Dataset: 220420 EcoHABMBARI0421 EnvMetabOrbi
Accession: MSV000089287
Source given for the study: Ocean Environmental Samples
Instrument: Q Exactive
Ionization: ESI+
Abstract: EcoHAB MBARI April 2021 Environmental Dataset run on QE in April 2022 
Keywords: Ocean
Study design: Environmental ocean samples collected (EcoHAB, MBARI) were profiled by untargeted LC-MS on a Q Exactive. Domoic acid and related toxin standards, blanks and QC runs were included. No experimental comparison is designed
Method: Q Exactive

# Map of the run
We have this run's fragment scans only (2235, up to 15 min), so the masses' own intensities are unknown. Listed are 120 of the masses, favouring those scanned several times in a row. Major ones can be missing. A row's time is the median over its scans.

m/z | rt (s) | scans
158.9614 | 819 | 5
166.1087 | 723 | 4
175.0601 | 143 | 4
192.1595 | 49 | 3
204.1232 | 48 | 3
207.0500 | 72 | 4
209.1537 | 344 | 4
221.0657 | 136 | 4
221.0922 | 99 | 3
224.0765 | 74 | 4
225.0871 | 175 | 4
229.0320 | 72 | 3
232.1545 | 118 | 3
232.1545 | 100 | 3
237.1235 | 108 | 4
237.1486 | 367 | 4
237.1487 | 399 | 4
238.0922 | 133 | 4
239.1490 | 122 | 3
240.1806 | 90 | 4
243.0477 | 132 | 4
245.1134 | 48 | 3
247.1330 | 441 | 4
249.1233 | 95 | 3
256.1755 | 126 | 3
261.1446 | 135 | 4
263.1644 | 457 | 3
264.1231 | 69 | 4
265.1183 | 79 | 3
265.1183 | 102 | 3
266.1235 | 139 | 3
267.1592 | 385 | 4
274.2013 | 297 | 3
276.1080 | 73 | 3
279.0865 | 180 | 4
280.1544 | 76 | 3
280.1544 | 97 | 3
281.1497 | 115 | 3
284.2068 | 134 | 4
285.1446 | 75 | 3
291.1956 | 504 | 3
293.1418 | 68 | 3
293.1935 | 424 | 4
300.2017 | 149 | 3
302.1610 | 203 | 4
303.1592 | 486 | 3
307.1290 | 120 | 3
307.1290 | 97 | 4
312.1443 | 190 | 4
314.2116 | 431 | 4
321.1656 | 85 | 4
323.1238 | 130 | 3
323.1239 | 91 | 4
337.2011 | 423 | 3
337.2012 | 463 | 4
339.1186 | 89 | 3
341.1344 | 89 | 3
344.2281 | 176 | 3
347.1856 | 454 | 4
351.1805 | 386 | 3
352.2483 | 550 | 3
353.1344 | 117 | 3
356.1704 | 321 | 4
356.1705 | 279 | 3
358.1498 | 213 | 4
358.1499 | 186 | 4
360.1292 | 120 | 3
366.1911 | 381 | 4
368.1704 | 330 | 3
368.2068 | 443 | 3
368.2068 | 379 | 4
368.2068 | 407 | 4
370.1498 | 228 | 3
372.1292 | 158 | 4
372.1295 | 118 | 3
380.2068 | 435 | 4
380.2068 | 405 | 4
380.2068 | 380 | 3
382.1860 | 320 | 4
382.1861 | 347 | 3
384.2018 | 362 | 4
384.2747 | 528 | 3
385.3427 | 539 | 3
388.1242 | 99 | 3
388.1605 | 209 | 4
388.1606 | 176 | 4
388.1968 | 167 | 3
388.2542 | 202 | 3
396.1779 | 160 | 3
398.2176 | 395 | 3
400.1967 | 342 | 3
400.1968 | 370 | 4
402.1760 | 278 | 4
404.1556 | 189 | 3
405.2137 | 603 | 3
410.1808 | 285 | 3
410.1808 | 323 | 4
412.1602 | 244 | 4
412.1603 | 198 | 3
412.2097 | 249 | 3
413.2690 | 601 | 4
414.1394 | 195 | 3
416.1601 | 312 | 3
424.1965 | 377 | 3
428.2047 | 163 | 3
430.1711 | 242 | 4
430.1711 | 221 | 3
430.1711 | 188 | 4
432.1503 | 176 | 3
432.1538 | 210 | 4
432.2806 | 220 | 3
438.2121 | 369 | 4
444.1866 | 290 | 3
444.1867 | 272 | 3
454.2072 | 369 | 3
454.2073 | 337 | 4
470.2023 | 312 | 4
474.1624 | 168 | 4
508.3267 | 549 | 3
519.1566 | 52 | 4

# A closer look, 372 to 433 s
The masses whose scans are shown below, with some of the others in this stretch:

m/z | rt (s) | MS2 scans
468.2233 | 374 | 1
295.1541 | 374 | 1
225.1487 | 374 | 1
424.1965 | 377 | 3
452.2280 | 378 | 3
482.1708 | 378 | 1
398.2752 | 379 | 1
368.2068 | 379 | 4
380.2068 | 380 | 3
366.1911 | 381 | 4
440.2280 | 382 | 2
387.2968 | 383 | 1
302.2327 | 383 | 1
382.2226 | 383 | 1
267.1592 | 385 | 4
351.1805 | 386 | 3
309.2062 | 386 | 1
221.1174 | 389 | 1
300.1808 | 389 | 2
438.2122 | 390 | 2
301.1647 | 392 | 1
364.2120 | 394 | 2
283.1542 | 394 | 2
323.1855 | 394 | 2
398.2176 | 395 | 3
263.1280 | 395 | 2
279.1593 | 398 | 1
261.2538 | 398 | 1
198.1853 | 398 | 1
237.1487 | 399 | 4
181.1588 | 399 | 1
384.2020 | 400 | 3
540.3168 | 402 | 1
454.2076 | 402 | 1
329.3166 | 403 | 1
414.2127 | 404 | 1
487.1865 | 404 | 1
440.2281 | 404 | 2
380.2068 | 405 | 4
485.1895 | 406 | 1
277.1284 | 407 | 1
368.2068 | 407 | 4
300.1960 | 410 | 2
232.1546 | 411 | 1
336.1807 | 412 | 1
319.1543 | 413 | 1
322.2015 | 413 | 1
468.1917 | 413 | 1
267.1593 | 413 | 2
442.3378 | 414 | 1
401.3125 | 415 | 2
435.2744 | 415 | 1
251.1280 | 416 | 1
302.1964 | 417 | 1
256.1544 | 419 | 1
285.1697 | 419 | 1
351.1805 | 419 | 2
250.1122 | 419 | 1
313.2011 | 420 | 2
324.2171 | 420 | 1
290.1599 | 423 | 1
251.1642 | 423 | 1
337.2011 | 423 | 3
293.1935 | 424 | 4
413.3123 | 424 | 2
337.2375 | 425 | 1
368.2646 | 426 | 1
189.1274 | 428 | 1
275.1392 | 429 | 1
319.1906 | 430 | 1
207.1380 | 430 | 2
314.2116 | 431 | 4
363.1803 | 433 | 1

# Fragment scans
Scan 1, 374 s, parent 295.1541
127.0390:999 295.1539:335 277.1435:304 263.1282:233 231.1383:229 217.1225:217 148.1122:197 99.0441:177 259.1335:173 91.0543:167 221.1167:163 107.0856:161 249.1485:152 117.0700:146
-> C16H23O5+; most likely C16H22O5 as [M+H]+. No structure assigned. Confidence 0.88.
Peak assignments:
  91.0543: C7H7+
  99.0441: C5H7O2+
  107.0856: C8H11+
  117.0700: C9H9+
  127.0390: C6H7O3+
  217.1225: C14H17O2+ (C2H6O3 lost)
  221.1167: C13H17O3+ (C3H6O2 lost)
  231.1383: C15H19O2+ (CH2O2 + H2O lost)
  249.1485: C15H21O3+ (CH2O2 lost)
  259.1335: C16H19O3+ (2 H2O lost)
  263.1282: C15H19O4+ (CH4O lost)
  277.1435: C16H21O4+ (H2O lost)
  295.1539: precursor

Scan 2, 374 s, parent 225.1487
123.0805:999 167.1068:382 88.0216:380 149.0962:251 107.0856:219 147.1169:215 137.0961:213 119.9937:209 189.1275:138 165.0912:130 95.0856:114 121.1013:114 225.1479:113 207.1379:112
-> C13H21O3+; most likely C13H20O3 as [M+H]+. No structure assigned. Confidence 0.85.
Peak assignments:
  95.0856: C7H11+
  107.0856: C8H11+
  121.1013: C9H13+
  123.0805: C8H11O+
  137.0961: C9H13O+ (C4H8O2 lost)
  147.1169: C11H15+ (C2H6O3 lost)
  149.0962: C10H13O+ (C3H8O2 lost)
  165.0912: C10H13O2+ (C3H8O lost)
  167.1068: C10H15O2+ (C3H6O lost)
  189.1275: C13H17O+ (2 H2O lost)
  207.1379: C13H19O2+ (H2O lost)
  225.1479: precursor

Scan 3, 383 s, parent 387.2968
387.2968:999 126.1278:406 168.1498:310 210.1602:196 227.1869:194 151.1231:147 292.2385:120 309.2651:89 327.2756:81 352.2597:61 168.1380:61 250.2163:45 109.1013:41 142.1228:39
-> Formula C19H38N4O4 ([M+H]+), rings plus double bonds: 3. No structure assigned.
Peak assignments:
  109.1013: C8H13+
  126.1278: C8H16N+
  142.1228: C8H16NO+
  151.1231: C9H15N2+
  168.1380: C10H18NO+
  168.1498: C9H18N3+
  210.1602: C11H20N3O+
  227.1869: C11H23N4O+
  250.2163: C16H28NO+
  292.2385: C17H30N3O+
  309.2651: C17H33N4O+ (C2H6O3 lost)
  327.2756: C17H35N4O2+ (C2H4O2 lost)
  352.2597: C19H34N3O3+ (H2O + NH3 lost)
  387.2968: precursor

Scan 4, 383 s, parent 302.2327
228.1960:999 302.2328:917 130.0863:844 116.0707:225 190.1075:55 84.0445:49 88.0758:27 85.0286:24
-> Composition C16H32NO4+; not identified further. Confidence 1.00.
Peak assignments:
  84.0445: C4H6NO+
  116.0707: C5H10NO2+
  130.0863: C6H12NO2+
  190.1075: C8H16NO4+
  228.1960: C13H26NO2+ (C3H6O2 lost)
  302.2328: precursor

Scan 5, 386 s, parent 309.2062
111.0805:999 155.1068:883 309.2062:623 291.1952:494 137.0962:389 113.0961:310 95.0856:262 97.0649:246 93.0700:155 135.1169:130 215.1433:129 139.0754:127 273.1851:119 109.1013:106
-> Composition C18H29O4+; not identified further. Confidence 0.99.
Peak assignments:
  93.0700: C7H9+
  95.0856: C7H11+
  97.0649: C6H9O+
  109.1013: C8H13+
  111.0805: C7H11O+
  113.0961: C7H13O+
  135.1169: C10H15+
  137.0962: C9H13O+
  139.0754: C8H11O2+
  155.1068: C9H15O2+
  215.1433: C15H19O+
  273.1851: C18H25O2+ (2 H2O lost)
  291.1952: C18H27O3+ (H2O lost)
  309.2062: precursor

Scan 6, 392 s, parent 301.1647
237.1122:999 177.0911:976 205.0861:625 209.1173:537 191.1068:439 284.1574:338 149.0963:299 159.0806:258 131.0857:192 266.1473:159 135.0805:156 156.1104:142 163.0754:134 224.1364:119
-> C15H25O6+; most likely C15H24O6 as [M+H]+. No structure assigned. Confidence 0.95.
Peak assignments:
  131.0857: C10H11+
  135.0805: C9H11O+
  149.0963: C10H13O+
  159.0806: C11H11O+
  163.0754: C10H11O2+
  191.1068: C12H15O2+
  205.0861: C12H13O3+
  209.1173: C12H17O3+ (C3H8O3 lost)
  237.1122: C13H17O4+

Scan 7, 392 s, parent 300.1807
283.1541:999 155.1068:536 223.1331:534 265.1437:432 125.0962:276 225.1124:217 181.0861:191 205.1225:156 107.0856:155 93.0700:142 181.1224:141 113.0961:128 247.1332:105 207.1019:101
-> C15H26NO5+; most likely C15H22O5 as [M+NH4]+. No structure assigned. Confidence 0.98.
Peak assignments:
  93.0700: C7H9+
  107.0856: C8H11+
  113.0961: C7H13O+
  125.0962: C8H13O+
  155.1068: C9H15O2+
  181.0861: C10H13O3+
  181.1224: C11H17O2+
  205.1225: C13H17O2+
  207.1019: C12H15O3+
  223.1331: C13H19O3+ (C2H7NO2 lost)
  225.1124: C12H17O4+ (C3H9NO lost)
  247.1332: C15H19O3+ (2 H2O + NH3 lost)
  265.1437: C15H21O4+ (H2O + NH3 lost)
  283.1541: C15H23O5+ (NH3 lost)

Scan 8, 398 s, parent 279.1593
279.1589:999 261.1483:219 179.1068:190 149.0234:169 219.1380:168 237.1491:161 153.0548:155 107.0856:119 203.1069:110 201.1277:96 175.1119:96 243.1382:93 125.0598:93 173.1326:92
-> C16H23O4+; most likely C16H22O4 as [M+H]+. No structure assigned. Confidence 0.84.
Peak assignments:
  107.0856: C8H11+
  125.0598: C7H9O2+
  149.0234: C8H5O3+
  153.0548: C8H9O3+
  173.1326: C13H17+
  175.1119: C12H15O+
  179.1068: C11H15O2+
  201.1277: C14H17O+ (C2H6O3 lost)
  203.1069: C13H15O2+ (C3H8O2 lost)
  219.1380: C14H19O2+ (C2H4O2 lost)
  237.1491: C14H21O3+ (C2H2O lost)
  243.1382: C16H19O2+ (2 H2O lost)
  261.1483: C16H21O3+ (H2O lost)
  279.1589: precursor

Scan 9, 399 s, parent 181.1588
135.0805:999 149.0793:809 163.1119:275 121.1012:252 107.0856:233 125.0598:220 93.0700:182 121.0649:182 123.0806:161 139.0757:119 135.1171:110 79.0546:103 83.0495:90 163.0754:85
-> Composition C12H21O+; not identified further. Another ion of the same compound would help confirm this. Much of the strong signal is not assigned to this ion.

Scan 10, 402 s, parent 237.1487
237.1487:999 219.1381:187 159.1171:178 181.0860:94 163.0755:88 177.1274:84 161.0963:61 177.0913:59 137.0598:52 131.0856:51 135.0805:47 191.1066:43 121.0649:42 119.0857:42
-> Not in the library, but it fragments like parthenolide (C=C1C(=O)OC2C1CCC(C)=CCCC1(C)OC21) offset by -12.0000 = -C. So [M+H]+ of C14H20O3. The formula is firmer than the structure.
Peak assignments:
  119.0857: C9H11+
  121.0649: C8H9O+
  131.0856: C10H11+
  135.0805: C9H11O+
  137.0598: C8H9O2+
  159.1171: C12H15+ (C2H6O3 lost)
  161.0963: C11H13O+ (C3H8O2 lost)
  163.0755: C10H11O2+ (C4H10O lost)
  177.0913: C11H13O2+ (C3H8O lost)
  177.1274: C12H17O+ (C2H4O2 lost)
  191.1066: C12H15O2+ (C2H6O lost)
  219.1381: C14H19O2+ (H2O lost)
  237.1487: precursor

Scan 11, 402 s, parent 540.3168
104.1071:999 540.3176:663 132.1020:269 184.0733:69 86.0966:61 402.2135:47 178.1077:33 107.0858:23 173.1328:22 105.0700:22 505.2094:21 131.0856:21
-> Best ion formula, uncertain: C28H46NO9+. Confidence 0.51.
Peak assignments:
  86.0966: C5H12N+
  104.1071: C5H14NO+
  132.1020: C6H14NO2+
  402.2135: C19H32NO8+
  540.3176: precursor

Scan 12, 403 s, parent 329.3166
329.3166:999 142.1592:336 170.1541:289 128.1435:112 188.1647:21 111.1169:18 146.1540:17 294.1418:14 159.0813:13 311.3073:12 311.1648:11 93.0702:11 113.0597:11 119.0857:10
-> C19H41N2O2+; most likely C19H40N2O2 as [M+H]+. No structure assigned. Confidence 0.96.
Peak assignments:
  111.1169: C8H15+
  128.1435: C8H18N+
  142.1592: C9H20N+
  146.1540: C8H20NO+
  170.1541: C10H20NO+
  188.1647: C10H22NO2+
  329.3166: precursor

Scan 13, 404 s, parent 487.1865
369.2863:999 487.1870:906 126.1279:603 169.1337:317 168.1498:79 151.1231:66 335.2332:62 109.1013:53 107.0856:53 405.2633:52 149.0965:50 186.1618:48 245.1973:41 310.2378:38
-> Small ions: 169.1337 C9H17N2O+, 168.1498 C9H18N3+, 151.1231 C9H15N2+, 126.1279 C8H16N+, 109.1013 C8H13+, 107.0856 C8H11+.

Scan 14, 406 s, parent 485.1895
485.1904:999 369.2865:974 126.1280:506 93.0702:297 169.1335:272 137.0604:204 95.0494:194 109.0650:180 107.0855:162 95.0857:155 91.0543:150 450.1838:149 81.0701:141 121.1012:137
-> Small ions: 169.1335 C9H17N2O+, 126.1280 C8H16N+, 121.1012 C9H13+, 109.0650 C7H9O+, 107.0855 C8H11+, 95.0857 C7H11+, 95.0494 C6H7O+, 93.0702 C7H9+, 91.0543 C7H7+, 81.0701 C6H9+.

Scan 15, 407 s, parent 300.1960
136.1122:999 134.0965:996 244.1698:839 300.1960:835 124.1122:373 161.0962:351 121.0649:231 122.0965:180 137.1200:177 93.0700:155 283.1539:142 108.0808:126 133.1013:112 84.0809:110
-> Composition C19H26NO2+; not identified further. Confidence 0.93.
Peak assignments:
  84.0809: C5H10N+
  93.0700: C7H9+
  108.0808: C7H10N+
  121.0649: C8H9O+
  122.0965: C8H12N+
  124.1122: C8H14N+
  133.1013: C10H13+
  134.0965: C9H12N+
  136.1122: C9H14N+
  161.0962: C11H13O+
  244.1698: C16H22NO+ (C3H4O lost)
  300.1960: precursor

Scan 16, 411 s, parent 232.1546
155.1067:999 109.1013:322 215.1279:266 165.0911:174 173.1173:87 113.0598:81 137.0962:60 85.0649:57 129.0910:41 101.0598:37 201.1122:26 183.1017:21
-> Composition C11H22NO4+; not identified further. Confidence 1.00.
Peak assignments:
  85.0649: C5H9O+
  109.1013: C8H13+
  113.0598: C6H9O2+
  129.0910: C7H13O2+
  137.0962: C9H13O+
  155.1067: C9H15O2+ (C2H7NO2 lost)
  165.0911: C10H13O2+
  173.1173: C9H17O3+ (C2H5NO lost)
  215.1279: C11H19O4+ (NH3 lost)

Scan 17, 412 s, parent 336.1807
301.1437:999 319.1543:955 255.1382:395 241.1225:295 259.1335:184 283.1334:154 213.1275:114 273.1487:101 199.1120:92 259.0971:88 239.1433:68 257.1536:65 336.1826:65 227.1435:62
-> C18H26NO5+; most likely C18H22O5 as [M+NH4]+. No structure assigned. Confidence 0.99.
Peak assignments:
  199.1120: C14H15O+
  213.1275: C15H17O+
  227.1435: C16H19O+
  239.1433: C17H19O+
  241.1225: C16H17O2+
  255.1382: C17H19O2+
  257.1536: C17H21O2+ (CH5NO3 lost)
  259.0971: C15H15O4+
  259.1335: C16H19O3+ (C2H7NO2 lost)
  273.1487: C17H21O3+ (CH5NO2 lost)
  283.1334: C18H19O3+ (2 H2O + NH3 lost)
  301.1437: C18H21O4+ (H2O + NH3 lost)
  319.1543: C18H23O5+ (NH3 lost)
  336.1826: precursor

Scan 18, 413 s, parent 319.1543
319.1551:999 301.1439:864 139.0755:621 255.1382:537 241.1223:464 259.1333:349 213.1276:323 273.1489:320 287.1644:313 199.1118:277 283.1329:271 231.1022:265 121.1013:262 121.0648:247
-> Appears at about the same time as scan 17, and together they fit one molecule, C18H22O5, as [M+NH4]+ there and [M+H]+ here. So this ion is probably C18H23O5+.
Peak assignments:
  121.0648: C8H9O+
  121.1013: C9H13+
  139.0755: C8H11O2+
  199.1118: C14H15O+
  213.1276: C15H17O+
  231.1022: C14H15O3+ (C4H8O2 lost)
  241.1223: C16H17O2+ (C2H6O3 lost)
  255.1382: C17H19O2+ (CH2O2 + H2O lost)
  259.1333: C16H19O3+ (C2H4O2 lost)
  273.1489: C17H21O3+ (CH2O2 lost)
  283.1329: C18H19O3+ (2 H2O lost)
  301.1439: C18H21O4+ (H2O lost)
  319.1551: precursor

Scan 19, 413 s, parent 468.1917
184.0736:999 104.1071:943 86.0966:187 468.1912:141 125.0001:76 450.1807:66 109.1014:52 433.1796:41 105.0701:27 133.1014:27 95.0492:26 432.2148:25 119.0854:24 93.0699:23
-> Formula C28H25N3O4 ([M+H]+), rings plus double bonds: 18. No structure assigned.
Peak assignments:
  86.0966: C5H12N+
  104.1071: C5H14NO+
  109.1014: C8H13+
  450.1807: C28H24N3O3+ (H2O lost)
  468.1912: precursor

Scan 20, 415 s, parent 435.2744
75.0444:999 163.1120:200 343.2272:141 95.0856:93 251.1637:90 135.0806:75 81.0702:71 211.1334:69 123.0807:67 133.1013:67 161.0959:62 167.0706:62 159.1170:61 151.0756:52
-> Composition C25H39O6+; not identified further. Confidence 0.94.
Peak assignments:
  75.0444: C3H7O2+
  81.0702: C6H9+
  95.0856: C7H11+
  123.0807: C8H11O+
  133.1013: C10H13+
  135.0806: C9H11O+
  151.0756: C9H11O2+
  159.1170: C12H15+
  161.0959: C11H13O+
  163.1120: C11H15O+
  167.0706: C9H11O3+
  211.1334: C12H19O3+
  251.1637: C15H23O3+
  343.2272: C22H31O3+ (C3H8O3 lost)

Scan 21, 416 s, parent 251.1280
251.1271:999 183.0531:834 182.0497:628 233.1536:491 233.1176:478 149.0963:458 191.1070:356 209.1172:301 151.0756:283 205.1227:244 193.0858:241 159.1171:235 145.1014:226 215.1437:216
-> Composition C14H19O4+; not identified further. Confidence 1.00.
Peak assignments:
  145.1014: C11H13+
  149.0963: C10H13O+
  151.0756: C9H11O2+
  159.1171: C12H15+ (C2H4O4 lost)
  191.1070: C12H15O2+ (C2H4O2 lost)
  193.0858: C11H13O3+ (C3H6O lost)
  205.1227: C13H17O2+ (CH2O2 lost)
  209.1172: C12H17O3+ (C2H2O lost)
  233.1176: C14H17O3+ (H2O lost)
  251.1271: precursor

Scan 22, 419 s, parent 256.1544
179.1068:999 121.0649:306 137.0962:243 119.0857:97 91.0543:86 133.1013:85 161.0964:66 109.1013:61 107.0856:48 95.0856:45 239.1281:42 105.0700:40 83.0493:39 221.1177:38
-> Composition C13H22NO4+; not identified further. Confidence 1.00.
Peak assignments:
  91.0543: C7H7+
  95.0856: C7H11+
  107.0856: C8H11+
  109.1013: C8H13+
  119.0857: C9H11+
  121.0649: C8H9O+
  133.1013: C10H13+
  137.0962: C9H13O+
  161.0964: C11H13O+
  179.1068: C11H15O2+ (C2H7NO2 lost)
  239.1281: C13H19O4+ (NH3 lost)

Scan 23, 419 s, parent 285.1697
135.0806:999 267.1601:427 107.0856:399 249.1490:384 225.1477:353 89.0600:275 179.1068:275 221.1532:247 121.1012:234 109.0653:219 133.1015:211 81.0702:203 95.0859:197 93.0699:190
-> Composition C15H25O5+; not identified further. Confidence 1.00.
Peak assignments:
  81.0702: C6H9+
  89.0600: C4H9O2+
  93.0699: C7H9+
  95.0859: C7H11+
  107.0856: C8H11+
  109.0653: C7H9O+
  121.1012: C9H13+
  133.1015: C10H13+
  135.0806: C9H11O+
  179.1068: C11H15O2+
  221.1532: C14H21O2+ (CH2O2 + H2O lost)
  249.1490: C15H21O3+ (2 H2O lost)
  267.1601: C15H23O4+ (H2O lost)

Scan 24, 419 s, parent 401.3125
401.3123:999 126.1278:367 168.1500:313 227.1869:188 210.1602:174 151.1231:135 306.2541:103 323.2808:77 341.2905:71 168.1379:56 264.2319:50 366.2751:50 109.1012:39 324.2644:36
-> C20H41N4O4+; most likely C20H40N4O4 as [M+H]+. No structure assigned. Confidence 0.97.
Peak assignments:
  109.1012: C8H13+
  126.1278: C8H16N+
  151.1231: C9H15N2+
  168.1379: C10H18NO+
  168.1500: C9H18N3+
  210.1602: C11H20N3O+
  227.1869: C11H23N4O+
  264.2319: C17H30NO+
  306.2541: C18H32N3O+
  323.2808: C18H35N4O+ (C2H6O3 lost)
  324.2644: C18H34N3O2+ (C2H7NO2 lost)
  341.2905: C18H37N4O2+ (C2H4O2 lost)
  366.2751: C20H36N3O3+ (H2O + NH3 lost)
  401.3123: precursor

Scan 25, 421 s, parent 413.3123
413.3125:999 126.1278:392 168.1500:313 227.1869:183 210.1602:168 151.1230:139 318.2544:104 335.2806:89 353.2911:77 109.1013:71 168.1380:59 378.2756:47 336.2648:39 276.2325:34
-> Best ion formula, uncertain: C21H41N4O4+. Confidence 0.79.
Peak assignments:
  109.1013: C8H13+
  126.1278: C8H16N+
  151.1230: C9H15N2+
  168.1380: C10H18NO+
  168.1500: C9H18N3+
  210.1602: C11H20N3O+
  227.1869: C11H23N4O+
  276.2325: C18H30NO+
  318.2544: C19H32N3O+
  335.2806: C19H35N4O+ (C2H6O3 lost)
  336.2648: C19H34N3O2+ (C2H7NO2 lost)
  353.2911: C19H37N4O2+ (C2H4O2 lost)
  378.2756: C21H36N3O3+ (H2O + NH3 lost)
  413.3125: precursor

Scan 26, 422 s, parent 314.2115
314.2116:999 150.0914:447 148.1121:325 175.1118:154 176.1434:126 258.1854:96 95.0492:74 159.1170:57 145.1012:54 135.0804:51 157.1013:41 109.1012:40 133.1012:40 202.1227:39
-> Best ion formula, uncertain: C20H28NO2+. Confidence 0.79.
Peak assignments:
  95.0492: C6H7O+
  109.1012: C8H13+
  133.1012: C10H13+
  135.0804: C9H11O+
  145.1012: C11H13+
  148.1121: C10H14N+
  150.0914: C9H12NO+
  157.1013: C12H13+
  159.1170: C12H15+
  175.1118: C12H15O+
  176.1434: C12H18N+
  202.1227: C13H16NO+
  258.1854: C17H24NO+ (C3H4O lost)
  314.2116: precursor

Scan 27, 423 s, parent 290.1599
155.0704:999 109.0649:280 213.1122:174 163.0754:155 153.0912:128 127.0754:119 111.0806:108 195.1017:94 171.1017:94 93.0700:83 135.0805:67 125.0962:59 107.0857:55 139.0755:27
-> Composition C13H24NO6+; not identified further. Confidence 1.00.
Peak assignments:
  93.0700: C7H9+
  107.0857: C8H11+
  109.0649: C7H9O+
  111.0806: C7H11O+
  125.0962: C8H13O+
  127.0754: C7H11O2+
  135.0805: C9H11O+
  153.0912: C9H13O2+
  155.0704: C8H11O3+
  163.0754: C10H11O2+
  171.1017: C9H15O3+
  195.1017: C11H15O3+
  213.1122: C11H17O4+ (C2H7NO2 lost)

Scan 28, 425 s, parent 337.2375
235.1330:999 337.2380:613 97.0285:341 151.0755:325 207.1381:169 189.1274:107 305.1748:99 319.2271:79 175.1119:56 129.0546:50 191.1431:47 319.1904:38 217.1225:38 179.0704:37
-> Composition C20H33O4+; not identified further. Confidence 0.98.
Peak assignments:
  97.0285: C5H5O2+
  129.0546: C6H9O3+
  151.0755: C9H11O2+
  175.1119: C12H15O+
  189.1274: C13H17O+
  191.1431: C13H19O+
  207.1381: C13H19O2+
  235.1330: C14H19O3+
  319.2271: C20H31O3+ (H2O lost)
  337.2380: precursor

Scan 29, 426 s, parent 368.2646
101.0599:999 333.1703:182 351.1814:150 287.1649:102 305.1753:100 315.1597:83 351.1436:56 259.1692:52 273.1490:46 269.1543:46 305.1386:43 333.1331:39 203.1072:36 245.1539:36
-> C17H38NO7+; most likely C17H34O7 as [M+NH4]+. No structure assigned. Confidence 0.90.
Peak assignments:
  101.0599: C5H9O2+

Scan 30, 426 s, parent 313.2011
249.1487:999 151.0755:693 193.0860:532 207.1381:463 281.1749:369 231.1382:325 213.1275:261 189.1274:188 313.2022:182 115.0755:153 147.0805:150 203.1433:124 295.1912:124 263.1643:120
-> C17H29O5+; most likely C17H28O5 as [M+H]+. No structure assigned. Confidence 0.83.
Peak assignments:
  115.0755: C6H11O2+
  147.0805: C10H11O+
  151.0755: C9H11O2+
  203.1433: C14H19O+
  207.1381: C13H19O2+
  213.1275: C15H17O+
  231.1382: C15H19O2+
  249.1487: C15H21O3+
  263.1643: C16H23O3+
  281.1749: C16H25O4+ (CH4O lost)
  295.1912: C17H27O4+ (H2O lost)
  313.2022: precursor
Ranked candidates for C17H28O5 [M+H]+:
  Arteether, CCOC1OC2OC3(C)CCC4C(C)CCC(C1C)C24OO3, p=11%
  methyl 9-(2-methoxy-3,4-dimethyl-5-oxofuran-2-yl)nonanoate, COC(=O)CCCCCCCCC1(OC)OC(=O)C(C)=C1C, p=10%
  not listed, p=79%

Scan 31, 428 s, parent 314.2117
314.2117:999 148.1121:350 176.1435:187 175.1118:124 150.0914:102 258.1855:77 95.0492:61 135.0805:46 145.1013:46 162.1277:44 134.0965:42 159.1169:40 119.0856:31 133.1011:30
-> Best ion formula, uncertain: C20H28NO2+. Confidence 0.79.
Peak assignments:
  95.0492: C6H7O+
  119.0856: C9H11+
  133.1011: C10H13+
  134.0965: C9H12N+
  135.0805: C9H11O+
  145.1013: C11H13+
  148.1121: C10H14N+
  150.0914: C9H12NO+
  159.1169: C12H15+
  162.1277: C11H16N+
  175.1118: C12H15O+
  176.1435: C12H18N+
  258.1855: C17H24NO+ (C3H4O lost)
  314.2117: precursor

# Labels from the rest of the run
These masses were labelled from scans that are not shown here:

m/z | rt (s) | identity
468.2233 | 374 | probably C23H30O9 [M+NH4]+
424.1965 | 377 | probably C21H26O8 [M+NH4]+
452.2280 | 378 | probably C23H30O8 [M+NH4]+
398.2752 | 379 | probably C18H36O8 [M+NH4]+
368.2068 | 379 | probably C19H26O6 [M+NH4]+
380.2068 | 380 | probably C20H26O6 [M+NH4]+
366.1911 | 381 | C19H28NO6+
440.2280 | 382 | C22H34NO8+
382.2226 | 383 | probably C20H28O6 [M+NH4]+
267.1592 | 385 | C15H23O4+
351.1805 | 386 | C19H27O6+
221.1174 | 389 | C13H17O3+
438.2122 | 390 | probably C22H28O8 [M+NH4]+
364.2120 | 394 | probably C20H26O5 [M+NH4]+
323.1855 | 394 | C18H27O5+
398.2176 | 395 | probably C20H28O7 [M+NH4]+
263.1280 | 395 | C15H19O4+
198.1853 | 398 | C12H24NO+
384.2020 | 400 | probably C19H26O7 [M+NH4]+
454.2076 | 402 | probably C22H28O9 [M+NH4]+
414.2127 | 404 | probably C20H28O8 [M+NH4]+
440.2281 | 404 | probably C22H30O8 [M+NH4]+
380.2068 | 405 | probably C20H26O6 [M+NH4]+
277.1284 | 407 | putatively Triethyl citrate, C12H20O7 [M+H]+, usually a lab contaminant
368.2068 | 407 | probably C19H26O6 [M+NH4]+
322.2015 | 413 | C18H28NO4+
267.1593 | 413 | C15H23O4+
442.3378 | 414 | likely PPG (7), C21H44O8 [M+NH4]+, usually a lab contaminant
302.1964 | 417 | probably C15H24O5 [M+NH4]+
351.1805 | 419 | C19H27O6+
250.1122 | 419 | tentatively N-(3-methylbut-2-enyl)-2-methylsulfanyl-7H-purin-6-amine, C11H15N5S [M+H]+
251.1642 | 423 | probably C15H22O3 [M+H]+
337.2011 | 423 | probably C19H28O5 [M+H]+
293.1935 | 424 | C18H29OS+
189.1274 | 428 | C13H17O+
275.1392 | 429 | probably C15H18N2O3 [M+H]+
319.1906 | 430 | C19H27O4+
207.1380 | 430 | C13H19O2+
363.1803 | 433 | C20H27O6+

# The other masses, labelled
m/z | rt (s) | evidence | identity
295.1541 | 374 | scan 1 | probably C16H22O5 [M+H]+
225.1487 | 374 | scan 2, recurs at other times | probably C13H20O3 [M+H]+ (perhaps background, or a peak's tail)
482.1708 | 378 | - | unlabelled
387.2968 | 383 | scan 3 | probably C19H38N4O4 [M+H]+
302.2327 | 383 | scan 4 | C16H32NO4+
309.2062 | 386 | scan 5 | C18H29O4+
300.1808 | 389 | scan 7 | probably C15H22O5 [M+NH4]+
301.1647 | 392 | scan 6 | probably C15H24O6 [M+H]+
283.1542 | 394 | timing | probably [M+H]+ of the molecule that gives 300.1808 (C15H22O5)
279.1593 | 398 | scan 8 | probably C16H22O4 [M+H]+
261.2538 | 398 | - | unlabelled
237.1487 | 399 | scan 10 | probably C14H20O3 [M+H]+
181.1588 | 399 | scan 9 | probably C12H21O+ (the spectrum may be mixed)
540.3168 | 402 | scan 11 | tentatively C28H46NO9+
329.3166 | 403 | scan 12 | probably C19H40N2O2 [M+H]+
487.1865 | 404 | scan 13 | unlabelled
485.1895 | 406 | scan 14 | unlabelled
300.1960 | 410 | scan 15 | C19H26NO2+
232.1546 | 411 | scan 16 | C11H22NO4+
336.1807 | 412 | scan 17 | probably C18H22O5 [M+NH4]+
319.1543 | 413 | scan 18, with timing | probably [M+H]+ of the molecule that gives 336.1807 (C18H22O5)
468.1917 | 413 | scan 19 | probably C28H25N3O4 [M+H]+
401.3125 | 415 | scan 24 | probably C20H40N4O4 [M+H]+
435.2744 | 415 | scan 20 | C25H39O6+
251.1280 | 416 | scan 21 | C14H19O4+
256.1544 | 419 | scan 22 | C13H22NO4+
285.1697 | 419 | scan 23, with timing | probably [M+H]+ of the molecule that gives 302.1964 (C15H24O5)
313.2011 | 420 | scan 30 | probably C17H28O5 [M+H]+
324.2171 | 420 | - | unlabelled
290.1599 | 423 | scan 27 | C13H24NO6+
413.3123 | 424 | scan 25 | tentatively C21H41N4O4+
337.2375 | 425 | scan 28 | C20H33O4+
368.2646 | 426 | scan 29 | probably C17H34O7 [M+NH4]+
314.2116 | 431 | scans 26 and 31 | tentatively C20H28NO2+

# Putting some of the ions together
- At 389 s, 2 masses probably come from one molecule, C15H22O5: 300.1808 [M+NH4]+ and 283.1542 [M+H]+.
- At 412 s, 2 masses probably come from one molecule, C18H22O5: 336.1807 [M+NH4]+ and 319.1543 [M+H]+.
- At 417 s, 2 masses probably come from one molecule, C15H24O5: 302.1964 [M+NH4]+ and 285.1697 [M+H]+.